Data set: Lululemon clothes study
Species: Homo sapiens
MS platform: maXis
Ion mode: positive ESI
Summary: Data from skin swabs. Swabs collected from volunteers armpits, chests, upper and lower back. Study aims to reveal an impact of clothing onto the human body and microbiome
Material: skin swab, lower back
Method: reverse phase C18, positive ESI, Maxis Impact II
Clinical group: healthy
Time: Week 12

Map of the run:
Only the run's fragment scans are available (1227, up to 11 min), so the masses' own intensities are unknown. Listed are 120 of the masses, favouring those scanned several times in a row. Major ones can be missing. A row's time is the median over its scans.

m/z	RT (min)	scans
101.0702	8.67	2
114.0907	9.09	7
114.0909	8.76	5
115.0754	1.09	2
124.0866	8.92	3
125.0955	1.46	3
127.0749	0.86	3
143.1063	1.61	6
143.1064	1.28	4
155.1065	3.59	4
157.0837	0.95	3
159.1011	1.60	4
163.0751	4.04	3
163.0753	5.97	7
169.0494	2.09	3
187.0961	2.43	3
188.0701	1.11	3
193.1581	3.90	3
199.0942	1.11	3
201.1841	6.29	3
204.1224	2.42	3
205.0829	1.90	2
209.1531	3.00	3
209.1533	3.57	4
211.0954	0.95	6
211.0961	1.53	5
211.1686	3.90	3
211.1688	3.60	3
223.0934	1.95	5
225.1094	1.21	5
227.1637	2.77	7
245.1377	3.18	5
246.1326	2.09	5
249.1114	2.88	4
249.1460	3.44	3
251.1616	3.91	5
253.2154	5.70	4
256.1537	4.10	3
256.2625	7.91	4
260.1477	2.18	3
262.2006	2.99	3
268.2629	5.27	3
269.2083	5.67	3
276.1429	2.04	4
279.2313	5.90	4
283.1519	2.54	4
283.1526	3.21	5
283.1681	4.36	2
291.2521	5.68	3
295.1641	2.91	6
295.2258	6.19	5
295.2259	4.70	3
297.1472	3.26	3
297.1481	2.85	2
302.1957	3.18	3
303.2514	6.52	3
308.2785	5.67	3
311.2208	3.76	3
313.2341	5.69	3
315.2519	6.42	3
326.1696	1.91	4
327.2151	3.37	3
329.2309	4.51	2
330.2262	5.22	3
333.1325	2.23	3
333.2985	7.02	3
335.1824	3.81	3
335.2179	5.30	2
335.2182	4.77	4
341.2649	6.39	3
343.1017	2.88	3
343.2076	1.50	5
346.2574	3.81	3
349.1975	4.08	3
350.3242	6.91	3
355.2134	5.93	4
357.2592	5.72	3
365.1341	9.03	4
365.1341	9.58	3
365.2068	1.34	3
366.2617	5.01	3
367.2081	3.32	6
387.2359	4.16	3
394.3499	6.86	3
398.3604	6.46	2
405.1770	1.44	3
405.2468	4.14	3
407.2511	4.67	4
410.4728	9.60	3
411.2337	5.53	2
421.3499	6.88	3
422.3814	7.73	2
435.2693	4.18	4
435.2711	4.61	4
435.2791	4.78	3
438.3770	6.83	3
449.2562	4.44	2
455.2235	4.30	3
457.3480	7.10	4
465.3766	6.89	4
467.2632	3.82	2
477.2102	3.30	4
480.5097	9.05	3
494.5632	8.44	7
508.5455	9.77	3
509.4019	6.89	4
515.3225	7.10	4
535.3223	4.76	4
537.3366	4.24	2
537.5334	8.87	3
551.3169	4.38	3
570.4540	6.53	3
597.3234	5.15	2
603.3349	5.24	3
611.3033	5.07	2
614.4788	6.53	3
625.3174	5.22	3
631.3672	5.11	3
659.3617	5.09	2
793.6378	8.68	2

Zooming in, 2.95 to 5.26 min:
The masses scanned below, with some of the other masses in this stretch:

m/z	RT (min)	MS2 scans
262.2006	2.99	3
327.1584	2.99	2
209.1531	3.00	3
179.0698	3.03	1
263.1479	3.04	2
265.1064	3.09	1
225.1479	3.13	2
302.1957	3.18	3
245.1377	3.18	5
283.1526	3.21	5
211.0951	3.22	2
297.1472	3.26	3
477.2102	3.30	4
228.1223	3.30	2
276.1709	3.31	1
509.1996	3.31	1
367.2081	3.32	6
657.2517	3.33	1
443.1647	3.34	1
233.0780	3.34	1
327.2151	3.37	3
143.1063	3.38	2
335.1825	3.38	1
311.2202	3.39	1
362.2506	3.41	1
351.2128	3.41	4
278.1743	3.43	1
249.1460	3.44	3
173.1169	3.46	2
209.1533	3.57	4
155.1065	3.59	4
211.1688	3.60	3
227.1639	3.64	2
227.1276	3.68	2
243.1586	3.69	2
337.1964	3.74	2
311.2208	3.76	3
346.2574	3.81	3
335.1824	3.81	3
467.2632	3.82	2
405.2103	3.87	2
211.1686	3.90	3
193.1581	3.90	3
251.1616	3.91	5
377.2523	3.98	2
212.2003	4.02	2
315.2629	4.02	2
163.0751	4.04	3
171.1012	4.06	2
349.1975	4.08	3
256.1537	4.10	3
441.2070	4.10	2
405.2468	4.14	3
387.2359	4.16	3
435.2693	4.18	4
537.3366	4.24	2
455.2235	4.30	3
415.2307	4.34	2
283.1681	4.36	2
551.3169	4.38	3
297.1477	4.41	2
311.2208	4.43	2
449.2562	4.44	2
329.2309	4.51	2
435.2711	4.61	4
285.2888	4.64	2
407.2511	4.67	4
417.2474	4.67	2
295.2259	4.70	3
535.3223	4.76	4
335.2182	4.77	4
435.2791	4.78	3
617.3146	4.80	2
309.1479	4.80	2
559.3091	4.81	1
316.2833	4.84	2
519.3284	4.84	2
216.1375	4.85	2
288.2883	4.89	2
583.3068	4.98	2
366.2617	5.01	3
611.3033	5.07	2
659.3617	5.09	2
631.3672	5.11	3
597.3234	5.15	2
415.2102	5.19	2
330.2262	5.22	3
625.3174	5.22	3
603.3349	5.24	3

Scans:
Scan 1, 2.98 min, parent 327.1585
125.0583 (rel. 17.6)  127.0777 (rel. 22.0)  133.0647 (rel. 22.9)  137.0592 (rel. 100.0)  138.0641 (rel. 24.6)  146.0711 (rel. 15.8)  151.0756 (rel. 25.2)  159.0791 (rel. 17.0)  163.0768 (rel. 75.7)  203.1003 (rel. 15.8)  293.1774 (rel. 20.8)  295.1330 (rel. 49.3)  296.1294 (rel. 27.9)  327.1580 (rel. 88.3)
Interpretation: Ion formula C20H23O4+; adduct and structure open. Estimated probability 0.99.
Assigned peaks: 125.0583: C7H9O2+ | 133.0647: C9H9O+ | 137.0592: C8H9O2+ | 151.0756: C9H11O2+ | 159.0791: C11H11O+ | 163.0768: C10H11O2+ | 295.1330: C19H19O3+ loss of CH4O | 327.1580: C20H23O4+ precursor
Structure candidates for C20H26O6 [M+H-2H2O]+, most likely first: Secoisolariciresinol, COc1cc(CC(CO)C(CO)Cc2ccc(O)c(OC)c2)ccc1O, p=0.21 | something else, p=0.79

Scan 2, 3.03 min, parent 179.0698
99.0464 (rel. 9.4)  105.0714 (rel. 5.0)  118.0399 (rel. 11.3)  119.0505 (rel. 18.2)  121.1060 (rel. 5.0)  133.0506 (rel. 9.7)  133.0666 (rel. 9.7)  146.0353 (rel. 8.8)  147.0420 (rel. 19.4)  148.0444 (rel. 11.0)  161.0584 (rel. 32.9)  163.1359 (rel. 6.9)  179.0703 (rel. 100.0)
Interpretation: Ion C10H11O3+, likely [M+H]+ of C10H10O3; structure open. Estimated probability 0.91.
Assigned peaks: 105.0714: C8H9+ loss of C2H2O3 | 119.0505: C8H7O+ loss of C2H4O2 | 133.0666: C9H9O+ loss of CH2O2 | 161.0584: C10H9O2+ loss of H2O | 179.0703: C10H11O3+ precursor
Structure candidates for C10H10O3 [M+H]+, most likely first: 3-(3-hydroxy-4-methoxyphenyl)prop-2-enal, COc1ccc(C=CC=O)cc1O, p=0.11 | Coniferyl aldehyde, COc1cc(C=CC=O)ccc1O, p=0.10 | 3-(2-hydroxy-5-methoxyphenyl)prop-2-enal, COc1ccc(O)c(C=CC=O)c1, p=0.07 | something else, p=0.72

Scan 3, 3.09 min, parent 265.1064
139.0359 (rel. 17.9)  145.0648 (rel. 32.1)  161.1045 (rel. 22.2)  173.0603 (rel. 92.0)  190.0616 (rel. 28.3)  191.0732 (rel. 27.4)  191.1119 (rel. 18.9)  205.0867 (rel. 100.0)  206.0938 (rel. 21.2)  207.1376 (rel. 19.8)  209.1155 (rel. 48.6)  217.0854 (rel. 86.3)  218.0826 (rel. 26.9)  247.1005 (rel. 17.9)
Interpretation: Ion formula C14H17O5+; adduct and structure open. Estimated probability 0.97.
Assigned peaks: 145.0648: C10H9O+ | 173.0603: C11H9O2+ loss of C3H8O3 | 205.0867: C12H13O3+ loss of C2H4O2 | 209.1155: C12H17O3+ loss of C2O2 | 217.0854: C13H13O3+ loss of CH4O2

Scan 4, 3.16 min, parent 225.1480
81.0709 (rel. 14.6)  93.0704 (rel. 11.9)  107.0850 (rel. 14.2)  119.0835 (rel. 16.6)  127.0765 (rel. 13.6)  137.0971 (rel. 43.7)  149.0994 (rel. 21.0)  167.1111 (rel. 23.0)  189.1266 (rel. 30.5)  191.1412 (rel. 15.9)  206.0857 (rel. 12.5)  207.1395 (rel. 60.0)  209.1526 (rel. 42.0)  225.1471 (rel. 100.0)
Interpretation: Ion formula C13H21O3+; adduct and structure open. Estimated probability 0.95.
Assigned peaks: 81.0709: C6H9+ | 93.0704: C7H9+ | 107.0850: C8H11+ | 127.0765: C7H11O2+ loss of C6H10O | 137.0971: C9H13O+ loss of C4H8O2 | 189.1266: C13H17O+ loss of 2 H2O | 207.1395: C13H19O2+ loss of H2O | 225.1471: C13H21O3+ precursor

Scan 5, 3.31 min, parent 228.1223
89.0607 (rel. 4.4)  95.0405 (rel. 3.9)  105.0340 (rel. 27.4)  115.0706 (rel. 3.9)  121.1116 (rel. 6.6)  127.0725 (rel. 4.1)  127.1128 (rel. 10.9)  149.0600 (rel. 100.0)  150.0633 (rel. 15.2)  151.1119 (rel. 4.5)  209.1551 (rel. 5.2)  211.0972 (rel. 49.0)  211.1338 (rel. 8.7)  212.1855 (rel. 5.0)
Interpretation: [M+NH4]+ of C11H14O4, probably 2-(2-Hydroxyethoxy)ethyl benzoate, O=C(OCCOCCO)c1ccccc1. Estimated probability 0.72. Likely class: Benzene and substituted derivatives.
Assigned peaks: 89.0607: C4H9O2+ (piece *CCOCCO) | 105.0340: C7H5O+ benzoyl | 127.1128: C8H15O+ | 149.0600: C9H9O2+ (piece *CCOC(=O)c1ccccc1) | 151.1119: C10H15O+ loss of CH3NO3 | 211.0972: C11H15O4+ loss of NH3
Structure candidates for C11H14O4 [M+NH4]+, most likely first: 2-(2-Hydroxyethoxy)ethyl benzoate, O=C(OCCOCCO)c1ccccc1, p=0.72 | something else, p=0.28

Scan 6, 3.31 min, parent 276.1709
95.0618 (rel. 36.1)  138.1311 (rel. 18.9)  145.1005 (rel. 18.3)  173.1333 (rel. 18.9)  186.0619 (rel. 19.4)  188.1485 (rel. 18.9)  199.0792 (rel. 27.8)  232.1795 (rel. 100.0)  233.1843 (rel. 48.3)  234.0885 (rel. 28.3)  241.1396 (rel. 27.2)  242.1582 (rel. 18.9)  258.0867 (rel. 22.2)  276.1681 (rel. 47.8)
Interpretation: Ion formula probably C15H22N3O2+. A better scan would help confirm this. Some main peaks are unassigned, so the spectrum may be mixed.

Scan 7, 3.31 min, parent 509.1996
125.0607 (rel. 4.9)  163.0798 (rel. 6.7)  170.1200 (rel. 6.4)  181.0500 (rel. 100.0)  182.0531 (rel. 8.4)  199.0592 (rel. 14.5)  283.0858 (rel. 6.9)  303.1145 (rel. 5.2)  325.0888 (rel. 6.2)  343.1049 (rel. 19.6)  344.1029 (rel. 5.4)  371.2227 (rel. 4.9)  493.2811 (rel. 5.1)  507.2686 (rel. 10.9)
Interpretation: Ion formula probably C25H33O11+. Estimated probability 0.54.
Assigned peaks: 125.0607: C7H9O2+ | 181.0500: C9H9O4+ | 199.0592: C9H11O5+ | 325.0888: C15H17O8+ | 343.1049: C15H19O9+

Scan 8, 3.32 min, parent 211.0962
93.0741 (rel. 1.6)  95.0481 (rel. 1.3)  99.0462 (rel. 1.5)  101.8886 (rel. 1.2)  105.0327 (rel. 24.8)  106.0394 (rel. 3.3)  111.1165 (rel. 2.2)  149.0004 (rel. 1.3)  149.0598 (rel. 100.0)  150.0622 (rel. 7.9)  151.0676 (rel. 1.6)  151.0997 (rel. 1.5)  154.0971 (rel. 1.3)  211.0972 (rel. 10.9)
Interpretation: Appears at about the same time as scan 5, and the two masses fit one molecule, C11H14O4, as [M+NH4]+ there and [M+H]+ here. [M+H]+ of C11H14O4, probably 2-(2-Hydroxyethoxy)ethyl benzoate, O=C(OCCOCCO)c1ccccc1. Estimated probability 0.74. Likely class: Benzene and substituted derivatives.
Assigned peaks: 105.0327: C7H5O+ benzoyl | 149.0598: C9H9O2+ (piece *CCOC(=O)c1ccccc1) | 211.0972: C11H15O4+ precursor
Structure candidates for C11H14O4 [M+H]+, most likely first: 2-(2-Hydroxyethoxy)ethyl benzoate, O=C(OCCOCCO)c1ccccc1, p=0.74 | something else, p=0.26

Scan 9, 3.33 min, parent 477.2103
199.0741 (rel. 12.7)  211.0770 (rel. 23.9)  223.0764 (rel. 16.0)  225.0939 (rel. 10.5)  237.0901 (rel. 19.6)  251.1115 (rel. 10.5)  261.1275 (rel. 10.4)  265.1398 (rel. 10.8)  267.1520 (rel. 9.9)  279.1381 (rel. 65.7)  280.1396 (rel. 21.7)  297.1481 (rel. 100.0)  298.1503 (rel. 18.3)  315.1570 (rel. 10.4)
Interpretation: Ion C25H33O9+, likely [M+H]+ of C25H32O9; structure open. Estimated probability 0.92.
Assigned peaks: 199.0741: C13H11O2+ | 211.0770: C14H11O2+ | 223.0764: C15H11O2+ | 237.0901: C16H13O2+ | 251.1115: C10H19O7+ | 261.1275: C19H17O+ | 279.1381: C19H19O2+ | 297.1481: C19H21O3+ | 315.1570: C19H23O4+

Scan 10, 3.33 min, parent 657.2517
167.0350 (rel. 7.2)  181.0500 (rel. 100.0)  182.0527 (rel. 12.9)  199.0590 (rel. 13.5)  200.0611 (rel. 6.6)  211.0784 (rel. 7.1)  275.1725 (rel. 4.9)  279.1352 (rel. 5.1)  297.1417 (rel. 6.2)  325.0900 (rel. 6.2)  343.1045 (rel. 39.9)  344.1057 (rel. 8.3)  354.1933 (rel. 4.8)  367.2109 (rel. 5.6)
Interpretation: Ion C34H41O13+, likely [M+H]+ of C34H40O13; structure open. Estimated probability 0.77.
Assigned peaks: 167.0350: C8H7O4+ | 181.0500: C9H9O4+ | 199.0590: C9H11O5+ | 279.1352: C19H19O2+ | 325.0900: C15H17O8+ | 343.1045: C15H19O9+ | 367.2109: C20H31O6+
Structure candidates for C34H40O13 [M+H]+, most likely first: COc1cc(C(=O)OCC2OC(OC(CCc3ccc(O)cc3)CC(=O)CCc3ccc(O)cc3)C(O)C(O)C2O)cc(OC)c1O (in silico), p=0.12 | something else, p=0.88

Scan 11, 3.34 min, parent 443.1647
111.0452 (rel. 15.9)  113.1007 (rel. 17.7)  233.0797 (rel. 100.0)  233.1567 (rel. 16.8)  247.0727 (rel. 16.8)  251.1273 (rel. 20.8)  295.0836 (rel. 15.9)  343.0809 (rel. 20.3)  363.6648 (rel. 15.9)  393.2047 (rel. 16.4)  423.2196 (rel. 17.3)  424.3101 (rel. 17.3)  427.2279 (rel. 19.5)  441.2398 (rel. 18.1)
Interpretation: Appears at about the same time as scan 5, and together they fit one molecule, C11H14O4, as [M+NH4]+ there and [2M+Na]+ here. So this ion is probably C22H28NaO8+.
Assigned peaks: 111.0452: C6H7O2+ | 247.0727: C15H12NaO2+ | 295.0836: C14H15O7+ | 343.0809: C16H16NaO7+

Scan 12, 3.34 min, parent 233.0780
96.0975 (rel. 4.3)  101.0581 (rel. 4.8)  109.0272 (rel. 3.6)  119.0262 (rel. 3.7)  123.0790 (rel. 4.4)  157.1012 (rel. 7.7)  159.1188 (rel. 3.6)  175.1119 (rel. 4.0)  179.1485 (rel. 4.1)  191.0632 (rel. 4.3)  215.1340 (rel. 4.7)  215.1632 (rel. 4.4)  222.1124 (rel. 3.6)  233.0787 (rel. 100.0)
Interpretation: Ion formula probably C11H14NaO4+. This ion alone may not settle the call.

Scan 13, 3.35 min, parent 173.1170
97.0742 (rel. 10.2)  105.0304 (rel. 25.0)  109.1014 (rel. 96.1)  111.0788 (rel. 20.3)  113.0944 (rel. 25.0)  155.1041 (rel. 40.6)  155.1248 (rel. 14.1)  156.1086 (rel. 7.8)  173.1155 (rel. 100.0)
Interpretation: Ion formula C9H17O3+; adduct and structure open. Estimated probability 0.92.
Assigned peaks: 109.1014: C8H13+ loss of CH2O2 + H2O | 111.0788: C7H11O+ loss of C2H6O2 | 113.0944: C7H13O+ loss of C2H4O2 | 173.1155: C9H17O3+ precursor
Structure candidates for C9H16O3 [M+H]+, most likely first: CC(O)C1OC2(C)CCCC1O2, p=0.11 | Hexacyclonate, O=C(O)CC1(CO)CCCCC1, p=0.04 | 2-(2,2,4-trimethyloxolan-3-yl)acetic acid, CC1COC(C)(C)C1CC(=O)O, p=0.03 | something else, p=0.82

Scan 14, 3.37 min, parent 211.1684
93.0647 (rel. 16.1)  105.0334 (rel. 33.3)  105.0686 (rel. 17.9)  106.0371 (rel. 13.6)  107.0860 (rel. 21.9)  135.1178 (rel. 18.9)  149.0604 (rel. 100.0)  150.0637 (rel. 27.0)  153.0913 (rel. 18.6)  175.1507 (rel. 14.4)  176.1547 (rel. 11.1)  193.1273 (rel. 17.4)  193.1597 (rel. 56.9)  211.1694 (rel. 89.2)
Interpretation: Ion formula probably C13H23O2+.

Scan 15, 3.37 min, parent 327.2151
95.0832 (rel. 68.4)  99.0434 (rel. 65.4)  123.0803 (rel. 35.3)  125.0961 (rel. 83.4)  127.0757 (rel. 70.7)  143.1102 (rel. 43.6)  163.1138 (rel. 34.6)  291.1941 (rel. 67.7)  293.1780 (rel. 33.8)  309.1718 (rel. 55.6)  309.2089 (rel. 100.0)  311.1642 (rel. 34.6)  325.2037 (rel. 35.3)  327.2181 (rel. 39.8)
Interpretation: Ion formula probably C18H31O5+. Estimated probability 0.57.
Assigned peaks: 99.0434: C5H7O2+ | 123.0803: C8H11O+ | 125.0961: C8H13O+ | 127.0757: C7H11O2+ | 291.1941: C18H27O3+ loss of 2 H2O | 293.1780: C17H25O4+ | 309.2089: C18H29O4+ loss of H2O | 327.2181: C18H31O5+ precursor

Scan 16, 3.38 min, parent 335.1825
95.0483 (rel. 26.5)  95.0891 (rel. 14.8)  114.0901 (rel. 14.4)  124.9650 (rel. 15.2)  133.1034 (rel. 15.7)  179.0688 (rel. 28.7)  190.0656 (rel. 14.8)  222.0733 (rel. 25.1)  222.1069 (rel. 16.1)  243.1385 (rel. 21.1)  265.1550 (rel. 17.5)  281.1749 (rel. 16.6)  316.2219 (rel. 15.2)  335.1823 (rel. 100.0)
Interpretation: Ion formula probably C17H28NaO5+. This ion alone may not settle the call.

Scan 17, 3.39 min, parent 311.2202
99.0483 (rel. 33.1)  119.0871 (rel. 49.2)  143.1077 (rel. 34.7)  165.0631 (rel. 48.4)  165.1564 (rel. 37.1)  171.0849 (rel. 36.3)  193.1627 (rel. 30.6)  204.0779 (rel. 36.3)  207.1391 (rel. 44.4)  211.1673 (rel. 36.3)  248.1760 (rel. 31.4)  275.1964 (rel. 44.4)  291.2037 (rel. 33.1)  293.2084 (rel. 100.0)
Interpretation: Ion formula probably C18H31O4+. A better scan would help confirm this. Some main peaks are unassigned, so the spectrum may be mixed.

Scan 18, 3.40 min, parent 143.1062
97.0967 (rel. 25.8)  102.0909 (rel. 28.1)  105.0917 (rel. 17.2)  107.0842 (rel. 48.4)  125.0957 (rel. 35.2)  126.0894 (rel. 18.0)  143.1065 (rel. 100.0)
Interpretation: Ion C8H15O2+, likely [M+H]+ of C8H14O2; structure open. Estimated probability 0.95.
Assigned peaks: 105.0917: C5H13O2+ loss of C3H2 | 107.0842: C8H11+ loss of 2 H2O | 125.0957: C8H13O+ loss of H2O | 143.1065: C8H15O2+ precursor
Structure candidates for C8H14O2 [M+H]+, most likely first: gamma-Octanolactone, CCCCC1CCC(=O)O1, p=0.27 | Cyclohexylacetic acid, O=C(O)CC1CCCCC1, p=0.03 | something else, p=0.70

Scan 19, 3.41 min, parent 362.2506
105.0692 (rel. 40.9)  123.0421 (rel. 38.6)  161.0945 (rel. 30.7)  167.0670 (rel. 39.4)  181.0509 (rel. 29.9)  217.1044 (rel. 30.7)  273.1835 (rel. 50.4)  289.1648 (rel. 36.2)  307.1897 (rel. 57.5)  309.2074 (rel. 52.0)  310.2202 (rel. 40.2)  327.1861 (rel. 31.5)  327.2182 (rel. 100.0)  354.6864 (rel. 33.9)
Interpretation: Ion formula probably C18H36NO6+. A better scan would help confirm this. Some main peaks are unassigned, so the spectrum may be mixed.

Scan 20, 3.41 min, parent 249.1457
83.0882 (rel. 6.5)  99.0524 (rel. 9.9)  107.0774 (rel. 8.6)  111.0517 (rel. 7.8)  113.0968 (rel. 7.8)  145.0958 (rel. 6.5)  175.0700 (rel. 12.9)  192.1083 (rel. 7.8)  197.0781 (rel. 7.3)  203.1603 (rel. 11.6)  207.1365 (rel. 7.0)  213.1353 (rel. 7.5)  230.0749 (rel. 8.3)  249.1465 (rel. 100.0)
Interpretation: Ion formula probably C13H22NaO3+. This ion alone may not settle the call.

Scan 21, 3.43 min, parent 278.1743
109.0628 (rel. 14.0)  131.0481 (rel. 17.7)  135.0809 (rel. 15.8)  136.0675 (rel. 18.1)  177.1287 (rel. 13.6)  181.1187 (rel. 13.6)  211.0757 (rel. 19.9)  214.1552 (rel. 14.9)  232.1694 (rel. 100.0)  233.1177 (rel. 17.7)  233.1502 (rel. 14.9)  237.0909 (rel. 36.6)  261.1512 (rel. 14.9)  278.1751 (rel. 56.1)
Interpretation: Ion formula probably C16H24NO3+. Some main peaks are unassigned, so the spectrum may be mixed.

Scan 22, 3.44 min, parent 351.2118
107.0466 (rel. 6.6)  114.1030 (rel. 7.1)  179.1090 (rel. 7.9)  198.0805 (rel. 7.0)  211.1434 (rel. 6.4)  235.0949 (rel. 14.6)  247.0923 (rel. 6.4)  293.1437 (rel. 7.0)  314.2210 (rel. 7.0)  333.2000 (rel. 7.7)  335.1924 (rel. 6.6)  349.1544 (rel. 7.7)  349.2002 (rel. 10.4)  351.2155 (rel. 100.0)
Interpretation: Ion formula probably C20H31O5+. A better scan would help confirm this.

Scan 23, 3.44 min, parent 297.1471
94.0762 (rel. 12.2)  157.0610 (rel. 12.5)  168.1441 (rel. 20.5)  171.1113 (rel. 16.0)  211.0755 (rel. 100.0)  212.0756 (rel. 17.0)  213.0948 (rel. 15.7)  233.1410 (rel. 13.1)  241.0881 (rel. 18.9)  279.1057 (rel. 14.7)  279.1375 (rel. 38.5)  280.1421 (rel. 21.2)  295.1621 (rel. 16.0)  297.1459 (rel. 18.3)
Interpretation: Ion formula probably C19H21O3+. Some main peaks are unassigned, so the spectrum may be mixed.

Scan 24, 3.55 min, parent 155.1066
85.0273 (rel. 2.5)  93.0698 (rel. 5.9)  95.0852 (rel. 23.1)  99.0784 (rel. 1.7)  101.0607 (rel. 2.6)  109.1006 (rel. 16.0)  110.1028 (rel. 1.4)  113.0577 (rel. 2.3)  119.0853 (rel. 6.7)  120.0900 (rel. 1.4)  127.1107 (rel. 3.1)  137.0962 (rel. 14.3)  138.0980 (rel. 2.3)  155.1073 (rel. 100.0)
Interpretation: Ion formula C9H15O2+; adduct and structure open. Estimated probability 1.00.
Assigned peaks: 85.0273: C4H5O2+ loss of C5H10 | 93.0698: C7H9+ loss of C2H6O2 | 95.0852: C7H11+ loss of C2H4O2 | 101.0607: C5H9O2+ loss of C4H6 | 109.1006: C8H13+ loss of CH2O2 | 119.0853: C9H11+ loss of 2 H2O | 127.1107: C8H15O+ loss of CO | 137.0962: C9H13O+ loss of H2O | 155.1073: C9H15O2+ precursor

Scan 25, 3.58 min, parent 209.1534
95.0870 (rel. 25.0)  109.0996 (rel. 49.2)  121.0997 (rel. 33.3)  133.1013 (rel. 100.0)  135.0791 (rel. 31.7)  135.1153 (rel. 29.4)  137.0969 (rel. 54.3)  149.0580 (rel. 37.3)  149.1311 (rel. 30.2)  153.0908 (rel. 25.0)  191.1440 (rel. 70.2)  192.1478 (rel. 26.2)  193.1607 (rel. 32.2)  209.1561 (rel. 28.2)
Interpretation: Ion formula C13H21O2+; adduct and structure open. Estimated probability 1.00.
Assigned peaks: 95.0870: C7H11+ | 109.0996: C8H13+ | 121.0997: C9H13+ loss of C4H8O2 | 133.1013: C10H13+ loss of C3H8O2 | 135.0791: C9H11O+ loss of C4H10O | 135.1153: C10H15+ loss of C3H6O2 | 137.0969: C9H13O+ loss of C4H8O | 149.1311: C11H17+ loss of C2H4O2 | 153.0908: C9H13O2+ loss of C4H8 | 191.1440: C13H19O+ loss of H2O | 209.1561: C13H21O2+ precursor

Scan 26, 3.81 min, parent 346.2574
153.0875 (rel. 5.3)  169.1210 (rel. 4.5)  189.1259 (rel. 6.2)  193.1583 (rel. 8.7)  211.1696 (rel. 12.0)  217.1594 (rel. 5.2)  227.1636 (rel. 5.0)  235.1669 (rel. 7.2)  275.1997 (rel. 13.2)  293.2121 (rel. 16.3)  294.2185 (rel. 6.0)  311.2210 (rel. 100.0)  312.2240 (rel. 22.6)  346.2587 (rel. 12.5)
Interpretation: Ion C18H36NO5+, likely [M+NH4]+ of C18H32O5; structure open. Estimated probability 0.95.
Assigned peaks: 169.1210: C10H17O2+ | 189.1259: C13H17O+ | 211.1696: C13H23O2+ | 217.1594: C15H21O+ | 227.1636: C13H23O3+ | 235.1669: C15H23O2+ | 275.1997: C18H27O2+ | 293.2121: C18H29O3+ loss of 2 H2O + NH3 | 311.2210: C18H31O4+ loss of H2O + NH3 | 346.2587: C18H36NO5+ precursor

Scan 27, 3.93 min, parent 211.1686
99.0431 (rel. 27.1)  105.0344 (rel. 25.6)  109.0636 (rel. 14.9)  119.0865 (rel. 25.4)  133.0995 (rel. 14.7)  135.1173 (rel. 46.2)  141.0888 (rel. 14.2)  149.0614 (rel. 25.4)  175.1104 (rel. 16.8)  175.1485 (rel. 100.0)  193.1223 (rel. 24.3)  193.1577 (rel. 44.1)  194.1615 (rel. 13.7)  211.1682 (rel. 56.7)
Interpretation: Ion formula C13H23O2+; adduct and structure open. Estimated probability 0.99.
Assigned peaks: 99.0431: C5H7O2+ | 109.0636: C7H9O+ | 133.0995: C10H13+ | 135.1173: C10H15+ loss of C3H8O2 | 175.1485: C13H19+ loss of 2 H2O | 193.1577: C13H21O+ loss of H2O | 211.1682: C13H23O2+ precursor

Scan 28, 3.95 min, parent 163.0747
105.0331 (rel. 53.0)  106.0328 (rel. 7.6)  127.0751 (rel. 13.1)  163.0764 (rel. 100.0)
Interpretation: Ion formula C10H11O2+; adduct and structure open. Estimated probability 1.00.
Assigned peaks: 105.0331: C7H5O+ loss of C3H6O | 163.0764: C10H11O2+ precursor
Structure candidates, most likely first: Benzoylacetone, CC(=O)CC(=O)c1ccccc1 as [M+H]+, p=0.22 | Allyl benzoate, C=CCOC(=O)c1ccccc1 as [M+H]+, p=0.20 | 3-hydroxypropyl benzoate, O=C(OCCCO)c1ccccc1 as [M+H-H2O]+, p=0.05 | something else, p=0.53

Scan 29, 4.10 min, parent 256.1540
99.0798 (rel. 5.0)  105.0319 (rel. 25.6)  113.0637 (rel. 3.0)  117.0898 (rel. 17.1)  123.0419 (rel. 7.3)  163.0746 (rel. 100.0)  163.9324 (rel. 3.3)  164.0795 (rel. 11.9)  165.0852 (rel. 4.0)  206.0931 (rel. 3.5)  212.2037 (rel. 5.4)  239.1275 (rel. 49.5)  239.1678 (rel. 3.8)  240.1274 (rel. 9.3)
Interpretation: Ion C13H22NO4+, likely [M+NH4]+ of C13H18O4; structure open. Estimated probability 0.94. Likely class: Benzene and substituted derivatives.
Assigned peaks: 99.0798: C6H11O+ | 105.0319: C7H5O+ | 117.0898: C6H13O2+ | 163.0746: C10H11O2+ | 239.1275: C13H19O4+ loss of NH3
Structure candidates for C13H18O4 [M+NH4]+, most likely first: 1-(2-hydroxypropoxy)propan-2-yl benzoate, CC(O)COCC(C)OC(=O)c1ccccc1, p=0.28 | 1-(1-hydroxypropan-2-yloxy)propan-2-yl benzoate, CC(CO)OCC(C)OC(=O)c1ccccc1, p=0.09 | 2-(2-hydroxypropoxy)propyl benzoate, CC(O)COC(C)COC(=O)c1ccccc1, p=0.07 | 2-(1-hydroxypropan-2-yloxy)propyl benzoate, CC(CO)OC(C)COC(=O)c1ccccc1, p=0.03 | something else, p=0.53

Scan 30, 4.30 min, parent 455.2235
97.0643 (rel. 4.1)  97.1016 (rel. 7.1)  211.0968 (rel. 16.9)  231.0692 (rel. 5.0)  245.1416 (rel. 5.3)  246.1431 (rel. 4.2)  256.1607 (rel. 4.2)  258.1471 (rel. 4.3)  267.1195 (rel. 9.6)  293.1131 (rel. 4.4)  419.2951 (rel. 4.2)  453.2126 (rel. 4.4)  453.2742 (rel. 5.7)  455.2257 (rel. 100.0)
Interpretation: Ion formula probably C21H36NaO9+.
Assigned peaks: 97.1016: C7H13+ | 211.0968: C11H15O4+ | 231.0692: C6H15O9+ | 267.1195: C12H20NaO5+ | 455.2257: C21H36NaO9+ precursor

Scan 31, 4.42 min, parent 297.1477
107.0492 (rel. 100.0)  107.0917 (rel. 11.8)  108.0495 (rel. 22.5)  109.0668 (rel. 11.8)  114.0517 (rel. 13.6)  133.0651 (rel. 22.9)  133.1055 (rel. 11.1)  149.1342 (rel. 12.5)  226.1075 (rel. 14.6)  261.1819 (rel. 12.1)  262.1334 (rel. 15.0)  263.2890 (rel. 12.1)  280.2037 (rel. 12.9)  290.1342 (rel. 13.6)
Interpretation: Ion formula probably C19H21O3+. Estimated probability 0.77.
Assigned peaks: 107.0492: C7H7O+ | 133.0651: C9H9O+ | 149.1342: C11H17+

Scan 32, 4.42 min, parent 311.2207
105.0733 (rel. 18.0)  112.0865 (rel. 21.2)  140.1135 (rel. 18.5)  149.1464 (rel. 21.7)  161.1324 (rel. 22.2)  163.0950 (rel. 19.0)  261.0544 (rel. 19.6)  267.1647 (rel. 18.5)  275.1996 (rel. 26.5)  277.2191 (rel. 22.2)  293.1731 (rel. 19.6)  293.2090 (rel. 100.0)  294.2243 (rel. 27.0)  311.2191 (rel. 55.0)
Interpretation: Ion formula probably C18H31O4+. Some main peaks are unassigned, so the spectrum may be mixed.

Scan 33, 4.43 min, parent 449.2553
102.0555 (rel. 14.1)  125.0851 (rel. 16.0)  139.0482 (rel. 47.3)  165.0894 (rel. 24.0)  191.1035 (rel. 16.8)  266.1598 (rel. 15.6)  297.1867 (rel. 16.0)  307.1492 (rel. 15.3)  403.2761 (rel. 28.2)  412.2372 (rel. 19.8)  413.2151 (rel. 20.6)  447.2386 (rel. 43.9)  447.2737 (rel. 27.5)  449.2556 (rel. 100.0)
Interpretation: Ion formula probably C25H37O7+. A better scan would help confirm this.

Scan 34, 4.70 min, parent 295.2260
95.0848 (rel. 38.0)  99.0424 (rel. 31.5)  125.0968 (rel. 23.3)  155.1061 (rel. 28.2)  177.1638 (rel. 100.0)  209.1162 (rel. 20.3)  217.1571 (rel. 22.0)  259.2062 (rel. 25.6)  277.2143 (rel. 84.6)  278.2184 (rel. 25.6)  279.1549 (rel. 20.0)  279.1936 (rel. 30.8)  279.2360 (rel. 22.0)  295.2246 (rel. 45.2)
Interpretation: Ion formula C18H31O3+; adduct and structure open. Estimated probability 1.00.
Assigned peaks: 95.0848: C7H11+ | 99.0424: C5H7O2+ | 125.0968: C8H13O+ | 155.1061: C9H15O2+ | 177.1638: C13H21+ | 209.1162: C12H17O3+ loss of C6H14 | 217.1571: C15H21O+ | 259.2062: C18H27O+ loss of 2 H2O | 277.2143: C18H29O2+ loss of H2O | 279.1936: C17H27O3+ loss of CH4 | 295.2246: C18H31O3+ precursor

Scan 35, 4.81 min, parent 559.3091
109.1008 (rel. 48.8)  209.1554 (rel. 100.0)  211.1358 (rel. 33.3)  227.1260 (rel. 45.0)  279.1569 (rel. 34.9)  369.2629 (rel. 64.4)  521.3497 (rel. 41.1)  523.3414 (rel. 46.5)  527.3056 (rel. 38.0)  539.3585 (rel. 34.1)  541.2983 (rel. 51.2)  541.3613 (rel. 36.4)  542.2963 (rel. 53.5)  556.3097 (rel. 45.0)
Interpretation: Neutral losses: H2O to 541.2983. No formula scored well. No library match.

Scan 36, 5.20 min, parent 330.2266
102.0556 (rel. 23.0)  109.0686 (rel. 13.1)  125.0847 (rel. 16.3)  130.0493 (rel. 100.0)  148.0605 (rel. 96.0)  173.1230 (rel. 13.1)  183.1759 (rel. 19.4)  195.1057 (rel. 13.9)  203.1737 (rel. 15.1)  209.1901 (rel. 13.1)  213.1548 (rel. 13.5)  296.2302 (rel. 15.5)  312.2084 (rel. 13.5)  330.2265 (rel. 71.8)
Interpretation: Ion formula C17H32NO5+; adduct and structure open. Estimated probability 0.99. Likely class: Carboxylic acids and derivatives.
Assigned peaks: 102.0556: C4H8NO2+ | 130.0493: C5H8NO3+ | 148.0605: C5H10NO4+ | 183.1759: C12H23O+ | 209.1901: C14H25O+ | 330.2265: C17H32NO5+ precursor
Structure candidates for C17H31NO5 [M+H]+, most likely first: glutamate dodecanoic acid, CCCCCCCCCCCC(=O)NC(CCC(=O)O)C(=O)O, p=0.13 | something else, p=0.87

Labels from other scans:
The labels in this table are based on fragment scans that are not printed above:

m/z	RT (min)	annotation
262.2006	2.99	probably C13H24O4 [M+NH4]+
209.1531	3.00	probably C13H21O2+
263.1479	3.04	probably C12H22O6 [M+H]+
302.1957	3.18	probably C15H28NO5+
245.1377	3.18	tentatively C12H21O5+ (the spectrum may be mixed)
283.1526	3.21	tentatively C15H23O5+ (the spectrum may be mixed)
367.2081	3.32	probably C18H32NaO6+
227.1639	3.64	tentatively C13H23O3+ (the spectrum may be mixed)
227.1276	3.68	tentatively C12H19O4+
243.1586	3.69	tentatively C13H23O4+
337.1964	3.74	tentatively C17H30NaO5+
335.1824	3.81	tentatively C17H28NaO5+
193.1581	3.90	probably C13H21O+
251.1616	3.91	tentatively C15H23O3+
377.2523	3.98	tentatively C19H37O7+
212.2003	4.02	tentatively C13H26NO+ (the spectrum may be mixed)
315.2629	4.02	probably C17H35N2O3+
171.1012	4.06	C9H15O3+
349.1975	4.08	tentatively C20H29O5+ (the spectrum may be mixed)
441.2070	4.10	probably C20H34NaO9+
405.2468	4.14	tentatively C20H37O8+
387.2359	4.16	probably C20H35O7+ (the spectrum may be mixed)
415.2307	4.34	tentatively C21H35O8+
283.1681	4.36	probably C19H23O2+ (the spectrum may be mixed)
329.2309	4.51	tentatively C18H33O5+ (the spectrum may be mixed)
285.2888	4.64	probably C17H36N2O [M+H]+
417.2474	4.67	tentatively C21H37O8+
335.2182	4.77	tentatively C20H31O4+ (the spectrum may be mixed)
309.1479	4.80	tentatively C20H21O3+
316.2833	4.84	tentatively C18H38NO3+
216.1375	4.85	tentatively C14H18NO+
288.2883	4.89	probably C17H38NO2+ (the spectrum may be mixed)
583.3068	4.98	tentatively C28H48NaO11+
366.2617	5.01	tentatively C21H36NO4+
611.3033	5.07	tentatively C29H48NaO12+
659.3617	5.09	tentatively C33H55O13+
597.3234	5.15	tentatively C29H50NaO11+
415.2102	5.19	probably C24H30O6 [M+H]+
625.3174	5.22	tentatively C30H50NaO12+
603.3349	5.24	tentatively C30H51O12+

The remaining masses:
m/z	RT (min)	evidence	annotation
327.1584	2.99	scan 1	C20H23O4+
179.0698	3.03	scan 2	probably C10H10O3 [M+H]+
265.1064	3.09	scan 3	C14H17O5+
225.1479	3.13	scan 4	C13H21O3+
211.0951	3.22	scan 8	likely 2-(2-Hydroxyethoxy)ethyl benzoate, C11H14O4 [M+H]+, usually a lab contaminant
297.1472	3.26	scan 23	tentatively C19H21O3+ (the spectrum may be mixed)
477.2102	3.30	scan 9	probably C25H32O9 [M+H]+
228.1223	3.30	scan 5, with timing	probably [M+NH4]+ of the molecule that gives 211.0951 (likely 2-(2-Hydroxyethoxy)ethyl benzoate), usually a lab contaminant
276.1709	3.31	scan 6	tentatively C15H22N3O2+ (the spectrum may be mixed)
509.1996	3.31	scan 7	tentatively C25H33O11+
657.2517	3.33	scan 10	probably C34H40O13 [M+H]+
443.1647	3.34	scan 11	tentatively C22H28NaO8+
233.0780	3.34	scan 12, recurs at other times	tentatively C11H14NaO4+ (perhaps background, or a peak's tail)
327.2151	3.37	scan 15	tentatively C18H31O5+
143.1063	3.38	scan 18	probably C8H14O2 [M+H]+
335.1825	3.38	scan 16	tentatively C17H28NaO5+
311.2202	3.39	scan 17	tentatively C18H31O4+ (the spectrum may be mixed)
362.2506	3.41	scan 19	tentatively C18H36NO6+ (the spectrum may be mixed)
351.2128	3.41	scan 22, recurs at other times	tentatively C20H31O5+ (perhaps background, or a peak's tail)
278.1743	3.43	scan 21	tentatively C16H24NO3+ (the spectrum may be mixed)
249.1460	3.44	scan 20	tentatively C13H22NaO3+
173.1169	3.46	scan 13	C9H17O3+
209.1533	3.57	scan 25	C13H21O2+
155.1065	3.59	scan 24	C9H15O2+
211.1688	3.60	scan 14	tentatively C13H23O2+
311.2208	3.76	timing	probably [M+H-H2O]+ of the molecule that gives 346.2574 (C18H32O5)
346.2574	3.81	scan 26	probably C18H32O5 [M+NH4]+
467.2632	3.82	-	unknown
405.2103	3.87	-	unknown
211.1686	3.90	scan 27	C13H23O2+
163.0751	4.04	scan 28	C10H11O2+
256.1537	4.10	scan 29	probably C13H18O4 [M+NH4]+
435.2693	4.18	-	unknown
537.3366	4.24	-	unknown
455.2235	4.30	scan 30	tentatively C21H36NaO9+
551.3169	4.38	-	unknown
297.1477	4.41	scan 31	tentatively C19H21O3+
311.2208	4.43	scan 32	tentatively C18H31O4+ (the spectrum may be mixed)
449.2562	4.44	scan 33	tentatively C25H37O7+
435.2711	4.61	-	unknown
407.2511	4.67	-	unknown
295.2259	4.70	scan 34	C18H31O3+
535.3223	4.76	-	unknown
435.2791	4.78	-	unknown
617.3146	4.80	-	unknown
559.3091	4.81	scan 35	unknown
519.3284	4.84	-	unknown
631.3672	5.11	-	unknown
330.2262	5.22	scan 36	C17H32NO5+

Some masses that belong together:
- At 3.22 min, 2 masses probably come from one molecule, likely 2-(2-Hydroxyethoxy)ethyl benzoate (C11H14O4), usually a lab contaminant: 211.0951 [M+H]+ and 228.1223 [M+NH4]+.
- At 3.81 min, 2 masses probably come from one molecule, C18H32O5: 346.2574 [M+NH4]+ and 311.2208 [M+H-H2O]+.